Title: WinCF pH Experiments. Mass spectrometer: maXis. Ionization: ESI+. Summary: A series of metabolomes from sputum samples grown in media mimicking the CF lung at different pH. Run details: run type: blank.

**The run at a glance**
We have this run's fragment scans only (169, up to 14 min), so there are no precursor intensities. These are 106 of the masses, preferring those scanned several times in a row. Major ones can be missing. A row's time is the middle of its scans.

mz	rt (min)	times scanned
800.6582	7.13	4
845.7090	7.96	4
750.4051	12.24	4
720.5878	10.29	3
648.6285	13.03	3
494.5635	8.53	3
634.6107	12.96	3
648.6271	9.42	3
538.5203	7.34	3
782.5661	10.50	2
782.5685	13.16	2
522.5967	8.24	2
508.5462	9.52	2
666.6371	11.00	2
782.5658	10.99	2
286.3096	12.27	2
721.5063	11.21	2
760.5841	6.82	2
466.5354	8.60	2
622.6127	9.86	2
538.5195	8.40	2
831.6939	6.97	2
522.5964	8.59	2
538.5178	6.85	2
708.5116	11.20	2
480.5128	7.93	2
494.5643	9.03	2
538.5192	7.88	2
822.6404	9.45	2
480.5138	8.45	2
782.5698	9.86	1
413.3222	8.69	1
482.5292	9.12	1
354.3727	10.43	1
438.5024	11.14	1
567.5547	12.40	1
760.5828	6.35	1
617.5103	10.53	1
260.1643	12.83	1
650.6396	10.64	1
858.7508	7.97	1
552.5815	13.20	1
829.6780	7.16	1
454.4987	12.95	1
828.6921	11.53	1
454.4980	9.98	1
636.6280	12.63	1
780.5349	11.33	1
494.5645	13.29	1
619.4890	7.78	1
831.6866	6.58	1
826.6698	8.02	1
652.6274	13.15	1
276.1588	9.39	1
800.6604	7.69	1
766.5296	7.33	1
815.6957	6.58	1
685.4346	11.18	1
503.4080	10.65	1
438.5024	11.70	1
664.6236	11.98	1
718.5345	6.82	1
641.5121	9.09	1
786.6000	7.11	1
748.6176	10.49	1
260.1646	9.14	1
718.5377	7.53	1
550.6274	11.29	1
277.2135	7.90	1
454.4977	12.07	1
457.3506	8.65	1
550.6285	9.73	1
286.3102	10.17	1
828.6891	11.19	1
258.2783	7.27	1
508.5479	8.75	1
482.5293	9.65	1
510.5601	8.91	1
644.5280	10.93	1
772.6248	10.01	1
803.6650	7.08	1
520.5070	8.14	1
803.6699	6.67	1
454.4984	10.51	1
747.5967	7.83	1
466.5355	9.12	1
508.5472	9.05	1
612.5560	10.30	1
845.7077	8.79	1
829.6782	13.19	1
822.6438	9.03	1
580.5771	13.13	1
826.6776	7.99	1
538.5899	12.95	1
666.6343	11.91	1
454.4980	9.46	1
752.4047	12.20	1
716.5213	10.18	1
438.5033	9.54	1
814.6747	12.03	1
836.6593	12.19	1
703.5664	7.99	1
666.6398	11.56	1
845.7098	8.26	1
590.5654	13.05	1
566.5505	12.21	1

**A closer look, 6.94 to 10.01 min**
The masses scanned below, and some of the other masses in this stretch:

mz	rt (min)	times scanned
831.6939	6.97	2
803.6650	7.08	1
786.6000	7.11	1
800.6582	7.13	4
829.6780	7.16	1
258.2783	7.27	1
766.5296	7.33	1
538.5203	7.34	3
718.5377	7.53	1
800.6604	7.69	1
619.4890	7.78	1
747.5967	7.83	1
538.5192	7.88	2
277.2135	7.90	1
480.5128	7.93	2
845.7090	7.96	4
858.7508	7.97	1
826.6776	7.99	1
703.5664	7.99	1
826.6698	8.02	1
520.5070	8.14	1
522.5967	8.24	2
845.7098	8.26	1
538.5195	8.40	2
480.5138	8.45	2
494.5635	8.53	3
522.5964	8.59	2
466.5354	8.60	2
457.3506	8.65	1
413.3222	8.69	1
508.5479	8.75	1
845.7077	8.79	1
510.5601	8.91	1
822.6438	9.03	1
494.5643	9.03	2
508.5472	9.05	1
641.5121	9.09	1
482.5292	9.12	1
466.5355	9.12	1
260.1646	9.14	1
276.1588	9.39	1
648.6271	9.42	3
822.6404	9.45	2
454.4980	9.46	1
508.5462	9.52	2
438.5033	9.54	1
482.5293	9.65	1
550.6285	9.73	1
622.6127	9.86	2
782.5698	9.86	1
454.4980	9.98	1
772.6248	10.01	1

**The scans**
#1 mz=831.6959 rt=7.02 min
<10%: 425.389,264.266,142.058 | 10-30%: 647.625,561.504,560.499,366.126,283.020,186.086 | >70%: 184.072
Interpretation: Likely the lipid SM 42:0;O4 (C47H97N2O8P, [M+H-H2O]+).

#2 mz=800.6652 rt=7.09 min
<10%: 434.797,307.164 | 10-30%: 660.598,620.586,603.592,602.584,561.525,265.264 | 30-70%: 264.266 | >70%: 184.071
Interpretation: Ion C45H91N3O6P+, likely [M+NH4]+ of C45H87N2O6P; structure open. Likely class: Sphingolipids.
Peaks: 265.264 = C17H33N2+

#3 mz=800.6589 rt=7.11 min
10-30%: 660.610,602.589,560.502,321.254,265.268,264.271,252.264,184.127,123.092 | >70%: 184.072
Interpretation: A weak lead: SM 40:3;O2, C45H87N2O6P, [M+NH4]+. This scan alone may not settle the call.
Peaks: 123.092 = C7H11N2+; 602.589 = C40H76NO2+ (C5H15N2O4P lost)

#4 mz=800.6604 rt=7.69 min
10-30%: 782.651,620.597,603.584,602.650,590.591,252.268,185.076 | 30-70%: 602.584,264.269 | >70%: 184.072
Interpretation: Neutral losses: H2O to 782.651, C6H12O6 to 620.597. No confident formula. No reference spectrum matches.

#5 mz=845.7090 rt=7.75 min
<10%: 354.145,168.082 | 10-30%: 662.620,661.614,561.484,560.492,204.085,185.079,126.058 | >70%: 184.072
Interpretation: A weak lead: PC O-40:2, C48H94NO7P, [M+NH4]+.
Peaks: 168.082 = C12H10N+; 185.079 = C9H13O4+; 661.614 = C43H81O4+

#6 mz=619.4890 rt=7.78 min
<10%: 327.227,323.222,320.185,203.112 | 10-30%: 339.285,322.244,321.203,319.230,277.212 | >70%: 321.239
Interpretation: Best ion formula, uncertain: C38H67O6+. This scan alone may not settle the call. Some main peaks are unassigned, so the spectrum may be mixed.

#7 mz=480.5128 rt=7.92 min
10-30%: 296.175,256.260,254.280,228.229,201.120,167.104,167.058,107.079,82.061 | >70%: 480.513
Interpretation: Best ion formula, uncertain: C32H66NO+. This scan alone may not settle the call. Some main peaks are unassigned, so the spectrum may be mixed.

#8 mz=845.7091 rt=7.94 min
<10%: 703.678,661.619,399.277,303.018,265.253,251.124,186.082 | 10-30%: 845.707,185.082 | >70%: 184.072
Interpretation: Likely the lipid PC O-40:2 (C48H94NO7P, [M+NH4]+).
Peaks: 185.082 = C9H13O4+; 265.253 = C18H33O+; 845.707 = C48H98N2O7P+ precursor

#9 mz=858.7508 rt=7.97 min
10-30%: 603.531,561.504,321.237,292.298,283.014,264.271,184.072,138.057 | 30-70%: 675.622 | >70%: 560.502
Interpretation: Best ion formula, uncertain: C54H100NO6+. This scan alone may not settle the call.

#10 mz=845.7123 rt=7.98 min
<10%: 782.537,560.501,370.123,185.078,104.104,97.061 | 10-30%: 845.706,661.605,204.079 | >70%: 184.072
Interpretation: Best ion formula, uncertain: C48H98N2O7P+.

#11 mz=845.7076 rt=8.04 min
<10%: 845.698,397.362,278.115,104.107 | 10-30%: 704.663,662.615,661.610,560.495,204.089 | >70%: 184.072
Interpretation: A weak lead: PC O-40:2, C48H94NO7P, [M+NH4]+.
Peaks: 104.107 = C5H14NO+; 204.089 = C11H12N2O2+•; 704.663 = C42H91NO4P+ (C6H7NO3 lost)

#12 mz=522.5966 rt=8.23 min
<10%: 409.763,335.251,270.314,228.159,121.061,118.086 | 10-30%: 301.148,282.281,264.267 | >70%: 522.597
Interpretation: Best ion formula, uncertain: C36H76N+.

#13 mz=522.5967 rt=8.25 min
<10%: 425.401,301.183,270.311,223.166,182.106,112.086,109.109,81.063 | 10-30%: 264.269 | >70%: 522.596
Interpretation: Best ion formula, uncertain: C36H76N+.

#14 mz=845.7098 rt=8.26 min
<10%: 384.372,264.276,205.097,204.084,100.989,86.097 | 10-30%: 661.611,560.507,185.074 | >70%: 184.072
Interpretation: Likely the lipid PC O-40:2 (C48H94NO7P, [M+NH4]+).
Peaks: 86.097 = C5H12N+

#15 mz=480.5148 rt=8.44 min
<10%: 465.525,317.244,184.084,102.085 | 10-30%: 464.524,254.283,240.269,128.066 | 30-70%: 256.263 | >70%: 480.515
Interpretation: Best ion formula, uncertain: C32H66NO+.

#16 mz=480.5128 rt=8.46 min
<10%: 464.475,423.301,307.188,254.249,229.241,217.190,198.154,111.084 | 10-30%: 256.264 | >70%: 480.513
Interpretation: Best ion formula, uncertain: C32H66NO+.

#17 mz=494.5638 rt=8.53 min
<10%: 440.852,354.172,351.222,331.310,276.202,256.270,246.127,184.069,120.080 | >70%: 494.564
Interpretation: Best ion formula, uncertain: C34H72N+. This scan alone may not settle the call.

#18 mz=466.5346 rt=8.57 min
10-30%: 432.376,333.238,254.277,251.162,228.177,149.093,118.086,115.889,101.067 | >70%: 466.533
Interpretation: Best ion formula, uncertain: C32H68N+. Some main peaks are unassigned, so the spectrum may be mixed.

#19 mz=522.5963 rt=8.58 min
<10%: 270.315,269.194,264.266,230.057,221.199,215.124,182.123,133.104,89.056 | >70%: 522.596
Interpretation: Best ion formula, uncertain: C36H76N+.

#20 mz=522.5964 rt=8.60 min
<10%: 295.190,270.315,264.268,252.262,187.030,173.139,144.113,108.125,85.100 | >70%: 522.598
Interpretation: Best ion formula, uncertain: C36H76N+.

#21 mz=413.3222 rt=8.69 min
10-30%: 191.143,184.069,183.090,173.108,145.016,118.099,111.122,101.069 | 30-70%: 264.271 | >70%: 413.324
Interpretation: No confident formula. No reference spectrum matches.

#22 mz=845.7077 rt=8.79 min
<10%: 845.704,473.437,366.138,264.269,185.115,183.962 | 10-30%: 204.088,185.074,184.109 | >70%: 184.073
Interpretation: Ion C48H98N2O7P+, likely [M+NH4]+ of C48H94NO7P; structure open. This scan alone may not settle the call.
Peaks: 184.109 = C6H19NO3P+; 204.088 = C11H12N2O2+•; 845.704 = C48H98N2O7P+ precursor

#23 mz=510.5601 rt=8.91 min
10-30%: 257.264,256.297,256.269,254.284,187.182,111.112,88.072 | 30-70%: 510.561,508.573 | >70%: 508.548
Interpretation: Best ion formula, uncertain: C34H72NO+.

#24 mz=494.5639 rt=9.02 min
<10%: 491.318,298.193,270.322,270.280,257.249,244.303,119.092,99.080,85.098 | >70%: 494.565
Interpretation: Best ion formula, uncertain: C34H72N+. This scan alone may not settle the call.

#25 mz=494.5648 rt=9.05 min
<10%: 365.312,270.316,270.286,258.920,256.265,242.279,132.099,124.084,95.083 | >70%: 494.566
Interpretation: Best ion formula, uncertain: C34H72N+.

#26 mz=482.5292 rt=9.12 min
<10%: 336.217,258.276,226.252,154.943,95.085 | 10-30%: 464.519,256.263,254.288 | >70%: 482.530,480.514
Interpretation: Composition C32H68NO+; not identified further. This scan alone may not settle the call.

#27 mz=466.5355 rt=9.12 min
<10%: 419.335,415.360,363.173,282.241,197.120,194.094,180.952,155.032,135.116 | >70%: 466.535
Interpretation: Best ion formula, uncertain: C32H68N+.

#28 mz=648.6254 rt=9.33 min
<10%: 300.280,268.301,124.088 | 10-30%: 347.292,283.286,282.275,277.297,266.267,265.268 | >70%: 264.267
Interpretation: A weak lead: Cer 42:2;O2, C42H81NO3, [M+H]+.
Peaks: 268.301 = C18H38N+; 347.292 = C23H39O2+

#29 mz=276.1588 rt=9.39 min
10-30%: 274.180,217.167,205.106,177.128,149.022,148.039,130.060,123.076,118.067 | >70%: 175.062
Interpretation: Composition C16H22NO3+; not identified further. This scan alone may not settle the call. Some main peaks are unassigned, so the spectrum may be mixed.

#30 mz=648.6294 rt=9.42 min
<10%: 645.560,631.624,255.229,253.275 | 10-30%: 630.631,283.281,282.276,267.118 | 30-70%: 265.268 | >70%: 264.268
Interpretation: Likely the lipid Cer 42:2;O2 (C42H81NO3, [M+H]+).

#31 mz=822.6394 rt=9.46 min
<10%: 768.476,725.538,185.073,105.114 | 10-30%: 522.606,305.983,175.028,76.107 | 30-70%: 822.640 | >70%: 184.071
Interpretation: Composition C48H89NO7P+; not identified further. This scan alone may not settle the call.

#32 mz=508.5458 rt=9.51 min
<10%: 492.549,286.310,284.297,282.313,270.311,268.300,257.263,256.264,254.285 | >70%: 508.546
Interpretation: Best ion formula, uncertain: C34H70NO+.

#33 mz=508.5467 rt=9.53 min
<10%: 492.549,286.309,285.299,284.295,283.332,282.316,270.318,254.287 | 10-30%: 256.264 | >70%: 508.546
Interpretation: Best ion formula, uncertain: C34H70NO+.

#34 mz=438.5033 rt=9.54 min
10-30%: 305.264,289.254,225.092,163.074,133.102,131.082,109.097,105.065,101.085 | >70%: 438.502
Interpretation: Best ion formula, uncertain: C30H64N+. This scan alone may not settle the call. Some main peaks are unassigned, so the spectrum may be mixed.

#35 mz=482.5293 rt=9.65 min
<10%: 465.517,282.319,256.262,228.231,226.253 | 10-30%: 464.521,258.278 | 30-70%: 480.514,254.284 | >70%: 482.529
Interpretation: Ion C32H68NO+, likely [M+H]+ of C32H67NO; structure open. Likely class: Organonitrogen compounds.
Candidates for C32H67NO [M+H]+, with the chance of each: N-hexadecylhexadecan-1-amine oxide, CCCCCCCCCCCCCCCC[NH+]([O-])CCCCCCCCCCCCCCCC (26%); CCCCCCCCCCCCCCCCCC[NH+]([O-])CCCCCCCCCCCCCC (in silico) (3%); other (71%)
Peaks: 226.253 = C15H32N+; 228.231 = C14H30NO+; 254.284 = C17H36N+; 256.262 = C16H34NO+; 258.278 = C16H36NO+; 464.521 = C32H66N+ (H2O lost); 482.529 = C32H68NO+ precursor

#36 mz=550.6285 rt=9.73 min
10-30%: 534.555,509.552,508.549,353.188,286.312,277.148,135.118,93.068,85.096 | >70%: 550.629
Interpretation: Best ion formula, uncertain: C38H80N+. Some main peaks are unassigned, so the spectrum may be mixed.

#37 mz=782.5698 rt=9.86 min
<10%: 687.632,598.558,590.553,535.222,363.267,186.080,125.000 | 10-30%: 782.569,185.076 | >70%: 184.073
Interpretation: Likely the lipid PC 36:4 (C44H80NO8P, [M+H]+).
Peaks: 125.000 = C2H6O4P+; 782.569 = C44H81NO8P+ precursor

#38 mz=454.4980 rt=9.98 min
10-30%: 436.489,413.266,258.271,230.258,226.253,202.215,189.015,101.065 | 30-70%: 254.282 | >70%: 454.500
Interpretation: Best ion formula, uncertain: C30H64NO+.

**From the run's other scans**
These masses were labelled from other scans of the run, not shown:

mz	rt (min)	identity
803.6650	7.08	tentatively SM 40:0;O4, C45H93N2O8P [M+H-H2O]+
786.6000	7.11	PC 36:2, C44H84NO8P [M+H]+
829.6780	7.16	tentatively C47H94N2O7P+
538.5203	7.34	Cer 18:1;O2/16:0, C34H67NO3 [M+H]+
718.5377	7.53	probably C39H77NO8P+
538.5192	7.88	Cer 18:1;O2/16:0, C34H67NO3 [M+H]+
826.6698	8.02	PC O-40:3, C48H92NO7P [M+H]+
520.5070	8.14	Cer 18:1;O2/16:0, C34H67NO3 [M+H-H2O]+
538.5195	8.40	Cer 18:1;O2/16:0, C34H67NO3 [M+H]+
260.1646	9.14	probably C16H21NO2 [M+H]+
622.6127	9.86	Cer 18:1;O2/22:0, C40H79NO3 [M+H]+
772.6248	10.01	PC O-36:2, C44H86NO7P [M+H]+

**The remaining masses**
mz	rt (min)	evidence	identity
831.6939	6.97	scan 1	likely SM 42:0;O4, C47H97N2O8P [M+H-H2O]+
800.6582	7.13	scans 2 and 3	tentatively SM 40:3;O2, C45H87N2O6P [M+NH4]+
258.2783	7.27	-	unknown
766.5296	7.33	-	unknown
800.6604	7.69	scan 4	unknown
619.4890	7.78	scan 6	tentatively C38H67O6+ (the spectrum may be mixed)
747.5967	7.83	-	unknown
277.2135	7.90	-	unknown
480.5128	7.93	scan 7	tentatively C32H66NO+ (the spectrum may be mixed)
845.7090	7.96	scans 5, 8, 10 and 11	likely PC O-40:2, C48H94NO7P [M+NH4]+
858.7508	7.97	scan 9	tentatively C54H100NO6+
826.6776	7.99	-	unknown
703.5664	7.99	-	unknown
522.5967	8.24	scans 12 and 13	tentatively C36H76N+
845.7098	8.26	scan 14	likely PC O-40:2, C48H94NO7P [M+NH4]+
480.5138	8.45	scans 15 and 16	tentatively C32H66NO+
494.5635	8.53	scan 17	tentatively C34H72N+
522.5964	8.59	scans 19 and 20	tentatively C36H76N+
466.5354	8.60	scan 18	tentatively C32H68N+ (the spectrum may be mixed)
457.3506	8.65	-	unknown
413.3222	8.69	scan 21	unknown
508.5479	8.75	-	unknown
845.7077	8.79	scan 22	probably C48H94NO7P [M+NH4]+
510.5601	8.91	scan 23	tentatively C34H72NO+
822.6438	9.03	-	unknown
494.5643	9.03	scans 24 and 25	tentatively C34H72N+
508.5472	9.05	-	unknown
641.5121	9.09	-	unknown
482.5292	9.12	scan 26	probably C32H68NO+
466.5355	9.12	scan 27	tentatively C32H68N+
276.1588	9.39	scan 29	probably C16H22NO3+ (the spectrum may be mixed)
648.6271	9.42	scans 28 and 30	likely Cer 42:2;O2, C42H81NO3 [M+H]+
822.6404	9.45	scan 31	probably C48H89NO7P+
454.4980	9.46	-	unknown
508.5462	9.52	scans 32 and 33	tentatively C34H70NO+
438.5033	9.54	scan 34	tentatively C30H64N+ (the spectrum may be mixed)
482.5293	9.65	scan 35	probably C32H67NO [M+H]+
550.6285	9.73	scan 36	tentatively C38H80N+ (the spectrum may be mixed)
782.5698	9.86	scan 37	likely PC 36:4, C44H80NO8P [M+H]+
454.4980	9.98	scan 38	tentatively C30H64NO+